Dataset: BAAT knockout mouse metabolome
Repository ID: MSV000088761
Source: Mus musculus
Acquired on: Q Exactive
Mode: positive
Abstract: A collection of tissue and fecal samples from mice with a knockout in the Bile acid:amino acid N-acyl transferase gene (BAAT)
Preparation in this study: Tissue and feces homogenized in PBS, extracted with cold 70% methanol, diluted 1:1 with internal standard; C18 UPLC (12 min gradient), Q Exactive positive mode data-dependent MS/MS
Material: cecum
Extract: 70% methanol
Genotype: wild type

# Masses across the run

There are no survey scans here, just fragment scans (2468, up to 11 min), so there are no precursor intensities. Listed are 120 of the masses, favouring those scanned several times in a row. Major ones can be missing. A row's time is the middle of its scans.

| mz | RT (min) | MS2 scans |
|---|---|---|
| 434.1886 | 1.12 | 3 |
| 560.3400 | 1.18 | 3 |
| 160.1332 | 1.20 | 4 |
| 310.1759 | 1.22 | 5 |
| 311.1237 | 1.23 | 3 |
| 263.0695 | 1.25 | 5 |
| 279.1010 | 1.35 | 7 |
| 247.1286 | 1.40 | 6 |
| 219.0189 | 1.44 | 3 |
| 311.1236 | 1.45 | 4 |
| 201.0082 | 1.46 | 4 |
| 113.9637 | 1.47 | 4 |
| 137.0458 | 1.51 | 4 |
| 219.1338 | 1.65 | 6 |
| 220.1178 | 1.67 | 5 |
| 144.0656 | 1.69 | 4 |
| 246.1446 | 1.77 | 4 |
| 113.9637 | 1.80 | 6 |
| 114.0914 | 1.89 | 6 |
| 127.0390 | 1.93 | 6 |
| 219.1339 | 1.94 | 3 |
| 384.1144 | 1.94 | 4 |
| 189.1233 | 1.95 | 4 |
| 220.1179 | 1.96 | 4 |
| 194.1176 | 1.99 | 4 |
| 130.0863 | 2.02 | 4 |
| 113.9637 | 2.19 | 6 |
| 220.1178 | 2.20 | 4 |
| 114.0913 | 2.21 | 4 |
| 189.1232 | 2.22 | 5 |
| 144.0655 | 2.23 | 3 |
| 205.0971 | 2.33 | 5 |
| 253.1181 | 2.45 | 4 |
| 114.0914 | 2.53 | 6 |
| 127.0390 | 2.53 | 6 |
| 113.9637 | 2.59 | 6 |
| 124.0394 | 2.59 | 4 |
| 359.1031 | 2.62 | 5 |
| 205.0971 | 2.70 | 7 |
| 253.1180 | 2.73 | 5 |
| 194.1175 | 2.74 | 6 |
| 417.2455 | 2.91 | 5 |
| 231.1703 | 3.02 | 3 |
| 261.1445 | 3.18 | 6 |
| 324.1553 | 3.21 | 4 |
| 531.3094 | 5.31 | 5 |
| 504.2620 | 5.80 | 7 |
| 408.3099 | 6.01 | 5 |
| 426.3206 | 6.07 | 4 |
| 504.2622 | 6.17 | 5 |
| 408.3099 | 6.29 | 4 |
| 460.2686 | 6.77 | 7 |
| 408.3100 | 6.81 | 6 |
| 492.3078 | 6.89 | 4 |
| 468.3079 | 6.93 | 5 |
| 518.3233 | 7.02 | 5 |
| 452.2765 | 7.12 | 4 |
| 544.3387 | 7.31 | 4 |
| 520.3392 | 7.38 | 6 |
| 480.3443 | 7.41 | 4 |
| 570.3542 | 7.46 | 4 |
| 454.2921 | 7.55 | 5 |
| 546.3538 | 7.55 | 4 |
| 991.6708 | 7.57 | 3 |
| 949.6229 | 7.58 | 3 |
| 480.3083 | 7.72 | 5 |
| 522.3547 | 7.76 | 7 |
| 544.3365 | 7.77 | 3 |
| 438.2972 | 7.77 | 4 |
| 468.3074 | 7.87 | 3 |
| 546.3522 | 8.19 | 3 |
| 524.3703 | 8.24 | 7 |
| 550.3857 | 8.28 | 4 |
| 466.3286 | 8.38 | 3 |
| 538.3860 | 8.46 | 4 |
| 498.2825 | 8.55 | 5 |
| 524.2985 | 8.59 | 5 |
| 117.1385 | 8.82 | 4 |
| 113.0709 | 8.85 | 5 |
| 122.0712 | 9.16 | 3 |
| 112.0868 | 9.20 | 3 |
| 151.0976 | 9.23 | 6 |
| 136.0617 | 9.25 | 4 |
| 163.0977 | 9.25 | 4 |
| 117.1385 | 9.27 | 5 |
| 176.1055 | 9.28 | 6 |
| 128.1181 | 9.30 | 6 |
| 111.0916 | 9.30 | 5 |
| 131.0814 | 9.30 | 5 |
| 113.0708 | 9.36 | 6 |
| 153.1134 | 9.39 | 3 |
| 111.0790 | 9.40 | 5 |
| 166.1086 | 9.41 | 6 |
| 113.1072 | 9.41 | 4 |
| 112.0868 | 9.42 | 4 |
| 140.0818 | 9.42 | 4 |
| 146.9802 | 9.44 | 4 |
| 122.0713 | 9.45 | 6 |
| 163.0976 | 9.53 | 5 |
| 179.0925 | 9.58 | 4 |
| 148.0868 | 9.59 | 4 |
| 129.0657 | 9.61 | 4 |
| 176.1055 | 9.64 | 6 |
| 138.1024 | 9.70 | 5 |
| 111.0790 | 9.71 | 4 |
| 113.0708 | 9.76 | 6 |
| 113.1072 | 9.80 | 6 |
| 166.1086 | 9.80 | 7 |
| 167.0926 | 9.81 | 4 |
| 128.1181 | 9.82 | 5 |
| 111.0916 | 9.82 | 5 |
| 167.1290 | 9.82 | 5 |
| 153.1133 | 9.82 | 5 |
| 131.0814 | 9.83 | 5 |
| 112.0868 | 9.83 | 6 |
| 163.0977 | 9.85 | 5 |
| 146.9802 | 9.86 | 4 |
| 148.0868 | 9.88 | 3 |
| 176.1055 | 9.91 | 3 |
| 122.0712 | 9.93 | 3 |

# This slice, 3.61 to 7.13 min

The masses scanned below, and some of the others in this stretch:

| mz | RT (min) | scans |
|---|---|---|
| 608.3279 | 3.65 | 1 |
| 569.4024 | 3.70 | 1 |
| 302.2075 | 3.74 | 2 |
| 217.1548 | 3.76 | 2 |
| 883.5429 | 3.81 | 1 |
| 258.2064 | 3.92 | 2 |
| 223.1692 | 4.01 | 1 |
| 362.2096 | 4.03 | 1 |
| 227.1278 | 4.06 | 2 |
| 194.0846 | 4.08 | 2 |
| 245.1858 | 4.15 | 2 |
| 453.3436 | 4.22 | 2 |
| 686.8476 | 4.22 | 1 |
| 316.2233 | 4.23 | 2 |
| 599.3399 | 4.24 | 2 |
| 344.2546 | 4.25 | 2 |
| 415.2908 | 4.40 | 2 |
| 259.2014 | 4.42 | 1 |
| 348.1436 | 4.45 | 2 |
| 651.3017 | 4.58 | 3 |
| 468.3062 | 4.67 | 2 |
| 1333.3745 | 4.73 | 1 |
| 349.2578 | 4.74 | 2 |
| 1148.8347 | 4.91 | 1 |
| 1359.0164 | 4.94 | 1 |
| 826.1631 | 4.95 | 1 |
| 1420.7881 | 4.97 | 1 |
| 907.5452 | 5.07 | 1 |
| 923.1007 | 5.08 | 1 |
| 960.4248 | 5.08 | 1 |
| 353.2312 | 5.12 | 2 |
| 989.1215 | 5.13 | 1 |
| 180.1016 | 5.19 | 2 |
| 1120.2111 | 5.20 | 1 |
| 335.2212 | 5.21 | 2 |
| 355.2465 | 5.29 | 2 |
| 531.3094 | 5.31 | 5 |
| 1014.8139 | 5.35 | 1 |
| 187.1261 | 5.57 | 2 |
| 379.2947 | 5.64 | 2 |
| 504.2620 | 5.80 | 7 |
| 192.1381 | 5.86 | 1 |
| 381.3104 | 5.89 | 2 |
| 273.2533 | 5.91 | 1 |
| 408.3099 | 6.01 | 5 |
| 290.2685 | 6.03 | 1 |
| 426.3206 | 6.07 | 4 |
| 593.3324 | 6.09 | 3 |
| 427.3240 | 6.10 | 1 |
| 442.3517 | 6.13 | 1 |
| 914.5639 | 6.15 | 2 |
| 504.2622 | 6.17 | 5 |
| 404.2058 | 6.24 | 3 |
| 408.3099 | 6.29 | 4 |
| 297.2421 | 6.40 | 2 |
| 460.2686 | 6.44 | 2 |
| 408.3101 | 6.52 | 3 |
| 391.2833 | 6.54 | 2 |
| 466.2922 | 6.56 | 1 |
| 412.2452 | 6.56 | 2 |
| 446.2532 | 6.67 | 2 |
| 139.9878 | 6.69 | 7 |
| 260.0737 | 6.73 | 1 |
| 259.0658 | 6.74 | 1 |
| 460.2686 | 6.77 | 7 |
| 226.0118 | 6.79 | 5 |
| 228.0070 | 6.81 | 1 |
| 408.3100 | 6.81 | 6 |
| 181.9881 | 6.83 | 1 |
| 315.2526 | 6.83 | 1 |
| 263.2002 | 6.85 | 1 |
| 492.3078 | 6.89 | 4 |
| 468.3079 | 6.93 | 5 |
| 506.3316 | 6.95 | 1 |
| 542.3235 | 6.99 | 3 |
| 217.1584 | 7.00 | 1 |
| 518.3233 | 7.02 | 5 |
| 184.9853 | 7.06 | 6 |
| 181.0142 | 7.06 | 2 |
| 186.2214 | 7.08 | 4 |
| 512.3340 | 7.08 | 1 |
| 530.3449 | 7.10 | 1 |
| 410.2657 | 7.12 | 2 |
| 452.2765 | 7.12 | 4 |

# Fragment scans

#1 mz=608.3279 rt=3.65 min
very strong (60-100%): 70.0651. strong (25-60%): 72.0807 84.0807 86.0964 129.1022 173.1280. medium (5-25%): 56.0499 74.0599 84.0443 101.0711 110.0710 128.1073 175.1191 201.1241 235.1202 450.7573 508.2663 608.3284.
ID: Low-mass fragments fit 173.1280 C8H17N2O2+, 129.1022 C6H13N2O+, 128.1073 C7H14NO+, 110.0710 C5H8N3+, 101.0711 C4H9N2O+, 86.0964 C5H12N+, 84.0807 C5H10N+, 84.0443 C4H6NO+, 74.0599 C3H8NO+, 72.0807 C4H10N+, 70.0651 C4H8N+, 56.0499 C3H6N+. Candidate ion formulas, none certain: C29H46N5O9+ 0.11.

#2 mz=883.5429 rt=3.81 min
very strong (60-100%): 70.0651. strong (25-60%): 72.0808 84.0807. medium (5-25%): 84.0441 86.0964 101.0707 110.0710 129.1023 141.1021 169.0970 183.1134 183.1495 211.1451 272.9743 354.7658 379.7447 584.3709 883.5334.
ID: Ion C40H72N11O11+, likely [M+H]+ of C40H71N11O11; structure open. Class: Polypeptides. The selected precursor is its M+1 isotope peak.

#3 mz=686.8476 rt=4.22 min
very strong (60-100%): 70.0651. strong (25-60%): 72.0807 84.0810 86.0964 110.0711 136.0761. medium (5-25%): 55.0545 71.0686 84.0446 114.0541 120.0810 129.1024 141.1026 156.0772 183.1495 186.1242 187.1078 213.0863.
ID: Low-mass fragments fit 141.1026 C7H13N2O+, 136.0761 C8H10NO+, 129.1024 C6H13N2O+, 120.0810 C8H10N+, 110.0711 C5H8N3+, 86.0964 C5H12N+, 84.0810 C5H10N+, 84.0446 C4H6NO+, 72.0807 C4H10N+, 70.0651 C4H8N+, 55.0545 C4H7+.

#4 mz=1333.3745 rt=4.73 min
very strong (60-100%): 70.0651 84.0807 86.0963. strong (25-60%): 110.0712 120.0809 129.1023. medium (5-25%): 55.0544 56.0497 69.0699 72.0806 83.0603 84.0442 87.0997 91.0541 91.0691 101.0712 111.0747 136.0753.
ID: Low-mass fragments fit 136.0753 C8H10NO+, 129.1023 C6H13N2O+, 120.0809 C8H10N+, 110.0712 C5H8N3+, 101.0712 C4H9N2O+, 91.0541 C7H7+, 86.0963 C5H12N+, 84.0807 C5H10N+, 84.0442 C4H6NO+, 83.0603 C4H7N2+, 72.0806 C4H10N+, 70.0651 C4H8N+, 69.0699 C5H9+, 56.0497 C3H6N+, 55.0544 C4H7+.

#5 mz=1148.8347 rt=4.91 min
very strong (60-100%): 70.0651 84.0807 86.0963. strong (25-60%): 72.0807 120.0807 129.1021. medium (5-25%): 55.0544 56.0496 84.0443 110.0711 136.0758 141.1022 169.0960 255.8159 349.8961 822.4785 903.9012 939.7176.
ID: Low-mass fragments fit 141.1022 C7H13N2O+, 136.0758 C8H10NO+, 129.1021 C6H13N2O+, 120.0807 C8H10N+, 110.0711 C5H8N3+, 86.0963 C5H12N+, 84.0807 C5H10N+, 84.0443 C4H6NO+, 72.0807 C4H10N+, 70.0651 C4H8N+, 56.0496 C3H6N+, 55.0544 C4H7+.

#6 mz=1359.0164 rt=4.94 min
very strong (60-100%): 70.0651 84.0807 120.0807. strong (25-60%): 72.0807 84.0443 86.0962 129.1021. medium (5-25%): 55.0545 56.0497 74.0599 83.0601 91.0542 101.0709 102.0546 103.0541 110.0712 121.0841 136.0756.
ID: Low-mass fragments fit 136.0756 C8H10NO+, 129.1021 C6H13N2O+, 120.0807 C8H10N+, 110.0712 C5H8N3+, 103.0541 C8H7+, 102.0546 C4H8NO2+, 101.0709 C4H9N2O+, 91.0542 C7H7+, 86.0962 C5H12N+, 84.0807 C5H10N+, 84.0443 C4H6NO+, 83.0601 C4H7N2+, 74.0599 C3H8NO+, 72.0807 C4H10N+, 70.0651 C4H8N+, 56.0497 C3H6N+, 55.0545 C4H7+.

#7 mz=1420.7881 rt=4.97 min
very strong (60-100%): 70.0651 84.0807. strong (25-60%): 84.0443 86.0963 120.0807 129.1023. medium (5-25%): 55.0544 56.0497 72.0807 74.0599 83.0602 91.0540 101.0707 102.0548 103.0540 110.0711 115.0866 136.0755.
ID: Low-mass fragments fit 136.0755 C8H10NO+, 129.1023 C6H13N2O+, 120.0807 C8H10N+, 115.0866 C5H11N2O+, 110.0711 C5H8N3+, 103.0540 C8H7+, 102.0548 C4H8NO2+, 101.0707 C4H9N2O+, 91.0540 C7H7+, 86.0963 C5H12N+, 84.0807 C5H10N+, 84.0443 C4H6NO+, 83.0602 C4H7N2+, 74.0599 C3H8NO+, 72.0807 C4H10N+, 70.0651 C4H8N+, 56.0497 C3H6N+, 55.0544 C4H7+.

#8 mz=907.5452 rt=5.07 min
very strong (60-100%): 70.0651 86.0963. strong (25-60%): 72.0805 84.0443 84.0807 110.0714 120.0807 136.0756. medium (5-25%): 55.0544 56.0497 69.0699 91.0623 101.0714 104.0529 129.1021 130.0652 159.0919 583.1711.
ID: Low-mass fragments fit 159.0919 C10H11N2+, 136.0756 C8H10NO+, 130.0652 C9H8N+, 129.1021 C6H13N2O+, 120.0807 C8H10N+, 110.0714 C5H8N3+, 101.0714 C4H9N2O+, 86.0963 C5H12N+, 84.0807 C5H10N+, 84.0443 C4H6NO+, 72.0805 C4H10N+, 70.0651 C4H8N+, 69.0699 C5H9+, 56.0497 C3H6N+, 55.0544 C4H7+.

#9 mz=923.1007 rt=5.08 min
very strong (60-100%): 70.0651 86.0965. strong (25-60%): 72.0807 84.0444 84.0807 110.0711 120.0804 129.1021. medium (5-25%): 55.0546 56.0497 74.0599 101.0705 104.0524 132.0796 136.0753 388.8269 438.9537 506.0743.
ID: Low-mass fragments fit 136.0753 C8H10NO+, 129.1021 C6H13N2O+, 120.0804 C8H10N+, 110.0711 C5H8N3+, 101.0705 C4H9N2O+, 86.0965 C5H12N+, 84.0807 C5H10N+, 84.0444 C4H6NO+, 74.0599 C3H8NO+, 72.0807 C4H10N+, 70.0651 C4H8N+, 56.0497 C3H6N+, 55.0546 C4H7+.

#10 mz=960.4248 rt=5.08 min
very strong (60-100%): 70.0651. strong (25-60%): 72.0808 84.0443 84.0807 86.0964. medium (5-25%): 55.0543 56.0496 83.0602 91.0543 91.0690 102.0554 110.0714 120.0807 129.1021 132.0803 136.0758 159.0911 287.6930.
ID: Low-mass fragments fit 159.0911 C10H11N2+, 136.0758 C8H10NO+, 132.0803 C9H10N+, 129.1021 C6H13N2O+, 120.0807 C8H10N+, 110.0714 C5H8N3+, 102.0554 C4H8NO2+, 91.0543 C7H7+, 86.0964 C5H12N+, 84.0807 C5H10N+, 84.0443 C4H6NO+, 83.0602 C4H7N2+, 72.0808 C4H10N+, 70.0651 C4H8N+, 56.0496 C3H6N+, 55.0543 C4H7+.

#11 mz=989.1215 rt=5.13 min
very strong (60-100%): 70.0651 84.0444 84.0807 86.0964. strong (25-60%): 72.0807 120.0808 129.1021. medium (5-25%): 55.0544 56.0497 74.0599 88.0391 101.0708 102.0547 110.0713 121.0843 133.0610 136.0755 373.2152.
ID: Low-mass fragments fit 136.0755 C8H10NO+, 129.1021 C6H13N2O+, 120.0808 C8H10N+, 110.0713 C5H8N3+, 102.0547 C4H8NO2+, 101.0708 C4H9N2O+, 88.0391 C3H6NO2+, 86.0964 C5H12N+, 84.0807 C5H10N+, 84.0444 C4H6NO+, 74.0599 C3H8NO+, 72.0807 C4H10N+, 70.0651 C4H8N+, 56.0497 C3H6N+, 55.0544 C4H7+.

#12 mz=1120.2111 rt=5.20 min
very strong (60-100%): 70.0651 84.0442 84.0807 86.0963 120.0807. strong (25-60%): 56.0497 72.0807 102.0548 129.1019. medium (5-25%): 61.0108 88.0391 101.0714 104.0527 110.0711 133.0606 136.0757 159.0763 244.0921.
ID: Low-mass fragments fit 159.0763 C6H11N2O3+, 136.0757 C8H10NO+, 129.1019 C6H13N2O+, 120.0807 C8H10N+, 110.0711 C5H8N3+, 102.0548 C4H8NO2+, 101.0714 C4H9N2O+, 88.0391 C3H6NO2+, 86.0963 C5H12N+, 84.0807 C5H10N+, 84.0442 C4H6NO+, 72.0807 C4H10N+, 70.0651 C4H8N+, 56.0497 C3H6N+.

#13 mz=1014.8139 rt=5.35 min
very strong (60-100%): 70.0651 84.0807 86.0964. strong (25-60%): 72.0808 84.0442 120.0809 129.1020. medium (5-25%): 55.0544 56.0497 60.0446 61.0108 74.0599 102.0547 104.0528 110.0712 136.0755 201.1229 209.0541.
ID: Low-mass fragments fit 136.0755 C8H10NO+, 129.1020 C6H13N2O+, 120.0809 C8H10N+, 110.0712 C5H8N3+, 102.0547 C4H8NO2+, 86.0964 C5H12N+, 84.0807 C5H10N+, 84.0442 C4H6NO+, 74.0599 C3H8NO+, 72.0808 C4H10N+, 70.0651 C4H8N+, 60.0446 C2H6NO+, 56.0497 C3H6N+, 55.0544 C4H7+.

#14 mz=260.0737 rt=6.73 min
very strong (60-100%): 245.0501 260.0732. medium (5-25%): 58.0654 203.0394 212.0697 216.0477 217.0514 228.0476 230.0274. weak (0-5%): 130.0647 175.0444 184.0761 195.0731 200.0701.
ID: Ion C14H14NO2S+, likely [M+H]+ of C14H13NO2S; structure open.
Peaks:
260.0732 C14H14NO2S+ precursor
245.0501 C13H11NO2S+•
230.0274 C12H8NO2S+ loss of C2H6
228.0476 C13H10NOS+ loss of CH4O
216.0477 C12H10NOS+ loss of C2H4O
212.0697 C13H10NO2+ loss of CH4S
203.0394 C11H9NOS+•
58.0654 C3H8N+

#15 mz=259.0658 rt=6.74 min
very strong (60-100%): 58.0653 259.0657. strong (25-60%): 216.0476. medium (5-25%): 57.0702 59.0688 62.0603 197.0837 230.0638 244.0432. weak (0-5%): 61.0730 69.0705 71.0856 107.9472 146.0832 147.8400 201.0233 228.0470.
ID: Low-mass fragments fit 62.0603 C2H8NO+, 58.0653 C3H8N+, 57.0702 C4H9+. Candidate ion formulas, none certain: C11H16ClN2OS+ 0.14.

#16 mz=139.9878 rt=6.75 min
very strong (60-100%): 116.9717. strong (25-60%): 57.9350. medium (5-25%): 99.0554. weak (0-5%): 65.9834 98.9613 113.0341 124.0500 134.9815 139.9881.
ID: Likely inorganic or metal-containing ion. This scan alone may not settle the call.

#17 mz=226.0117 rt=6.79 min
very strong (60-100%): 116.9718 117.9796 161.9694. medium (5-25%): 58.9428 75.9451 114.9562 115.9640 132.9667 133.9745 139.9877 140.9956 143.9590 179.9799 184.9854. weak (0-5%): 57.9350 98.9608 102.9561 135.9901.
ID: Likely inorganic or metal-containing ion.

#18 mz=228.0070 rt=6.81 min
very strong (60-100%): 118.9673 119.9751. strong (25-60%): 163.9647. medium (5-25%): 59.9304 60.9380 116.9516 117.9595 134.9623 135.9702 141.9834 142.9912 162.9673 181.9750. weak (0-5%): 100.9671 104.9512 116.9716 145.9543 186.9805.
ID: Likely inorganic or metal-containing ion.

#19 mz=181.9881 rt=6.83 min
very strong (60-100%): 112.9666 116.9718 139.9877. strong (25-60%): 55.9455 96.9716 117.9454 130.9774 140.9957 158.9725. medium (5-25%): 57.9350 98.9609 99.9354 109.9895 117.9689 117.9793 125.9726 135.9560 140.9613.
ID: Likely inorganic or metal-containing ion.

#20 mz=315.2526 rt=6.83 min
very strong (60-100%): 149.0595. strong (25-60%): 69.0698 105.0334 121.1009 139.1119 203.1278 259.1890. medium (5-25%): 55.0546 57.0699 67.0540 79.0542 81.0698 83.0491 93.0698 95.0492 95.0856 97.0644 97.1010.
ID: [M+H]+ of C18H34O4, probably Dibutyl sebacate, CCCCOC(=O)CCCCCCCCC(=O)OCCCC. Class: Fatty Acyls.
Structure candidates for C18H34O4 [M+H]+, most likely first:
Dibutyl sebacate, CCCCOC(=O)CCCCCCCCC(=O)OCCCC: 85%
1-O-butyl 10-O-(2-methylpropyl) decanedioate, CCCCOC(=O)CCCCCCCCC(=O)OCC(C)C: 4%
other: 11%
Peaks:
203.1278 C10H19O4+
139.1119 C9H15O+
121.1009 C9H13+
105.0334 C7H5O+
97.1010 C7H13+
97.0644 C6H9O+
95.0856 C7H11+
95.0492 C6H7O+
93.0698 C7H9+
83.0491 C5H7O+
81.0698 C6H9+
79.0542 C6H7+
69.0698 C5H9+
67.0540 C5H7+
57.0699 C4H9+ (*CCCC)
55.0546 C4H7+

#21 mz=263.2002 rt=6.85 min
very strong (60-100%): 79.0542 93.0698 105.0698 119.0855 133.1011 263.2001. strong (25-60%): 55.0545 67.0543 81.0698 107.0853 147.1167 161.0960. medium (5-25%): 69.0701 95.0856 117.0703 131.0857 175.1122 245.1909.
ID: A weak lead: FA 17:3;O, C17H28O3, [M+H-H2O]+.
Peaks:
263.2001 C17H27O2+ precursor
175.1122 C12H15O+ loss of C5H12O
161.0960 C11H13O+
147.1167 C11H15+
133.1011 C10H13+
131.0857 C10H11+
119.0855 C9H11+
117.0703 C9H9+
107.0853 C8H11+
105.0698 C8H9+
95.0856 C7H11+
93.0698 C7H9+
81.0698 C6H9+
79.0542 C6H7+
69.0701 C5H9+
67.0543 C5H7+
55.0545 C4H7+

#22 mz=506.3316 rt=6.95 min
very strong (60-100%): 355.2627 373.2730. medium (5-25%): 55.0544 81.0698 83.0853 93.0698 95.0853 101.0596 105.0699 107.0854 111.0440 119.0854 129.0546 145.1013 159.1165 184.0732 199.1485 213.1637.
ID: Ion C29H48NO4S+, likely [M+H-2H2O]+ of C29H51NO6S; structure open. Class: Steroids and steroid derivatives. This scan alone may not settle the call.
Structure candidates for C29H51NO6S [M+H-2H2O]+, most likely first:
3alpha,7alpha-dihydroxy-5beta-cholestan-26-oyl taurine, CC(CCCC(C)C1CCC2C3C(O)CC4CC(O)CCC4(C)C3CCC12C)C(=O)NCCS(=O)(=O)O: 31%
other: 69%
Peaks:
373.2730 C24H37O3+
355.2627 C24H35O2+
213.1637 C16H21+
199.1485 C15H19+
159.1165 C12H15+
145.1013 C11H13+
129.0546 C6H9O3+
119.0854 C9H11+
111.0440 C6H7O2+
107.0854 C8H11+
105.0699 C8H9+
101.0596 C5H9O2+
95.0853 C7H11+
93.0698 C7H9+
83.0853 C6H11+
81.0698 C6H9+
55.0544 C4H7+

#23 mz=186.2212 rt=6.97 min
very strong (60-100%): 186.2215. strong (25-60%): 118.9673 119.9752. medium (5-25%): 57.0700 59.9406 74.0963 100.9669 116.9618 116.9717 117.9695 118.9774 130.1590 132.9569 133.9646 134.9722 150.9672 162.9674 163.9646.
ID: Ion formula C12H28N+; adduct and structure open. Much of the strong signal is not assigned to this ion.

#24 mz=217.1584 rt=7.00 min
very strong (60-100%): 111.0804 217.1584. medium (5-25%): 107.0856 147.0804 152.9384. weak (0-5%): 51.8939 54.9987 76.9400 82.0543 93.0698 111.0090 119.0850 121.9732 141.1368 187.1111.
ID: Ion C15H21O+, likely [M+H]+ of C15H20O; structure open.
Peaks:
217.1584 C15H21O+ precursor
187.1111 C13H15O+ loss of C2H6
147.0804 C10H11O+ loss of C5H10
111.0804 C7H11O+
107.0856 C8H11+

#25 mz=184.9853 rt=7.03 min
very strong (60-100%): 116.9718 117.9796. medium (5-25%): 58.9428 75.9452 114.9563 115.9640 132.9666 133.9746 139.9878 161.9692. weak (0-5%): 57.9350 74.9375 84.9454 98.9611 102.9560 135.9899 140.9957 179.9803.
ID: Likely inorganic or metal-containing ion.

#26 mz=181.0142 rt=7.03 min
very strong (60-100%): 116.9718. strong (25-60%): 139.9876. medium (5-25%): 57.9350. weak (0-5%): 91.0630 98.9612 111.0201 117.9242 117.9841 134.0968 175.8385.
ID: Likely inorganic or metal-containing ion.

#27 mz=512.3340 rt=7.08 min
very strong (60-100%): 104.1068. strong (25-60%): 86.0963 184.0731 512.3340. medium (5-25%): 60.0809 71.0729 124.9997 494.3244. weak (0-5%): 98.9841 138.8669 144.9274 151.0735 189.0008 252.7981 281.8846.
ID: A weak lead: LPC 16:0;O, C24H50NO8P, [M+H]+.
Peaks:
512.3340 C24H51NO8P+ precursor
494.3244 C24H49NO7P+ loss of H2O
184.0731 C5H15NO4P+
124.9997 C2H6O4P+
104.1068 C5H14NO+
86.0963 C5H12N+
60.0809 C3H10N+

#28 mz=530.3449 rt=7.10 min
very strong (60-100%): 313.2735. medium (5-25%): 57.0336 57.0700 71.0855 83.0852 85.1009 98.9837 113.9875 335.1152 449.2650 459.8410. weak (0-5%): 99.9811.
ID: Likely the lipid LPG 18:0 (C24H49O9P, [M+NH4]+).
Peaks:
449.2650 C22H42O7P+
313.2735 C19H37O3+
98.9837 H4O4P+
85.1009 C6H13+
83.0852 C6H11+
71.0855 C5H11+
57.0700 C4H9+
57.0336 C3H5O+

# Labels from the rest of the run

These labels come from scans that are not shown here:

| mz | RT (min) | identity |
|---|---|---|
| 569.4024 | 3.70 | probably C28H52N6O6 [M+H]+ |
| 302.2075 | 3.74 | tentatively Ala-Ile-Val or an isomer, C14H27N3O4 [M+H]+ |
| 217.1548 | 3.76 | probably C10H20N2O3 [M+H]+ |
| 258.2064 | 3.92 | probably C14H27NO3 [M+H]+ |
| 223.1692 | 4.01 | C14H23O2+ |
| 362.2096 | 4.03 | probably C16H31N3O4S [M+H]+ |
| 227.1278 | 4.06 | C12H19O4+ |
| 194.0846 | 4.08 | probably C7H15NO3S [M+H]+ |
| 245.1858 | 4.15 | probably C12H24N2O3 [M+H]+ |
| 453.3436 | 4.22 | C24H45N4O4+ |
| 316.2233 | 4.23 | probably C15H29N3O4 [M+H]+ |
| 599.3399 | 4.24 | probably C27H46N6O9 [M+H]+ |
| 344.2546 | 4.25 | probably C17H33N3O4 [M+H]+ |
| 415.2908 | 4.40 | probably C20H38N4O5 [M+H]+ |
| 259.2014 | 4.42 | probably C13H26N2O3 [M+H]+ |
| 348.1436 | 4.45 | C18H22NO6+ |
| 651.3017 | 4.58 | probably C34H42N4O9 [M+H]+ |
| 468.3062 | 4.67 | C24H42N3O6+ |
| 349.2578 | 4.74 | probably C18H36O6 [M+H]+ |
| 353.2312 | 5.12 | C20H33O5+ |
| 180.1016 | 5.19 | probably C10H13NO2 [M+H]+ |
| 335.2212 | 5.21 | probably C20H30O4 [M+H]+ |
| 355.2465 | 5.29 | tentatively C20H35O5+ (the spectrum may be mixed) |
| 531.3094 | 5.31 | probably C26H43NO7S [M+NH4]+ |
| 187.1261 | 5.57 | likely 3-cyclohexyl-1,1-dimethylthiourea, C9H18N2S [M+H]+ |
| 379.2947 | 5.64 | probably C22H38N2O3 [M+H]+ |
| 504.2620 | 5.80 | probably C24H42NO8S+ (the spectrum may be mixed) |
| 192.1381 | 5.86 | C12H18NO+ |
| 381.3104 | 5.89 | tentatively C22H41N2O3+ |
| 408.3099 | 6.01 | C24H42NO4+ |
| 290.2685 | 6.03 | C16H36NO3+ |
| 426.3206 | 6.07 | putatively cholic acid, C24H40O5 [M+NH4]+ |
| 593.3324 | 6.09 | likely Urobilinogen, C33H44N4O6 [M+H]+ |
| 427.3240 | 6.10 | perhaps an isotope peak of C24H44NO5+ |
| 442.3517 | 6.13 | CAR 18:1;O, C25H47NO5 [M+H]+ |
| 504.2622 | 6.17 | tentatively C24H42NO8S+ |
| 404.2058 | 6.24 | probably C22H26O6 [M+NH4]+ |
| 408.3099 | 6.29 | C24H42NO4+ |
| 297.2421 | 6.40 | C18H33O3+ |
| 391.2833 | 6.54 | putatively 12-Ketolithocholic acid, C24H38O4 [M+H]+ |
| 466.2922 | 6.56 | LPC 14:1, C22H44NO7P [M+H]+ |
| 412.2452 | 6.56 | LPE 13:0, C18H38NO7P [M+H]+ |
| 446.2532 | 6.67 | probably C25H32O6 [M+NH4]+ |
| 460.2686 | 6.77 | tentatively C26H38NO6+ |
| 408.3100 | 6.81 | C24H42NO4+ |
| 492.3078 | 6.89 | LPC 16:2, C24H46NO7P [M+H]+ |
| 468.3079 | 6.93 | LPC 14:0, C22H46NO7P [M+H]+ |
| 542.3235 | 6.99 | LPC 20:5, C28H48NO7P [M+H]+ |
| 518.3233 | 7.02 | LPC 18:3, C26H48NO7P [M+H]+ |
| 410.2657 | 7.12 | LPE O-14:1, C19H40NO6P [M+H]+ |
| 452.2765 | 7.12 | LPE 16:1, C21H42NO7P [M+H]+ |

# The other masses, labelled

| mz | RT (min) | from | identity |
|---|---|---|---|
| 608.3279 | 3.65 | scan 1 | no label |
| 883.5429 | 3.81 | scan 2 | perhaps an isotope peak of C40H72N11O11+ |
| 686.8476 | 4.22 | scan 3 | no label |
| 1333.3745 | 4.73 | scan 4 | no label |
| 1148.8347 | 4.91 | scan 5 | no label |
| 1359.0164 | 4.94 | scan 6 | no label |
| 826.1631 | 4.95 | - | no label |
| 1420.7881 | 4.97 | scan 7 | no label |
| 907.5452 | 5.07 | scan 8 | no label |
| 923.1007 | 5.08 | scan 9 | no label |
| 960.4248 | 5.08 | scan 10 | no label |
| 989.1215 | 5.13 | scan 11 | no label |
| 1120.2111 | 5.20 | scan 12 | no label |
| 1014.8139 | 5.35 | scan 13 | no label |
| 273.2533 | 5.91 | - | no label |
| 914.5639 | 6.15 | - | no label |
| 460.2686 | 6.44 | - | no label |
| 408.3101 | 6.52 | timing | probably [M+NH4]+ of the molecule that gives 391.2833 (putatively 12-Ketolithocholic acid) |
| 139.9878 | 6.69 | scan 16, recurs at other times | probably an inorganic or metal-containing ion (perhaps background, or a peak's tail) |
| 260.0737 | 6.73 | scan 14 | probably C14H13NO2S [M+H]+ |
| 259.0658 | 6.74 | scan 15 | no label |
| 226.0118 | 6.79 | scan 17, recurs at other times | probably an inorganic or metal-containing ion (perhaps background, or a peak's tail) |
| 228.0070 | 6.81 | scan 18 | probably an inorganic or metal-containing ion |
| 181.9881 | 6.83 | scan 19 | probably an inorganic or metal-containing ion |
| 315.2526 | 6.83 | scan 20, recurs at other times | likely Dibutyl sebacate, C18H34O4 [M+H]+, usually a lab contaminant (perhaps background, or a peak's tail) |
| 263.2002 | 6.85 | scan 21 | tentatively FA 17:3;O, C17H28O3 [M+H-H2O]+ |
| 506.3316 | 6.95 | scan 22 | probably C29H51NO6S [M+H-2H2O]+ |
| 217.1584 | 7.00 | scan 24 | probably C15H20O [M+H]+ |
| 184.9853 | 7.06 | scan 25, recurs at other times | probably an inorganic or metal-containing ion (perhaps background, or a peak's tail) |
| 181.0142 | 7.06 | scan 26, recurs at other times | probably an inorganic or metal-containing ion (perhaps background, or a peak's tail) |
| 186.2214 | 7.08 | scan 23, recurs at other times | probably C12H28N+ (the spectrum may be mixed) (perhaps background, or a peak's tail) |
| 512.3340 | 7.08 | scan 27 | tentatively LPC 16:0;O, C24H50NO8P [M+H]+ |
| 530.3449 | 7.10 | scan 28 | likely LPG 18:0, C24H49O9P [M+NH4]+ |

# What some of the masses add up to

- At 6.54 min, 2 masses probably come from one molecule, putatively 12-Ketolithocholic acid (C24H38O4): 391.2833 [M+H]+ and 408.3101 [M+NH4]+.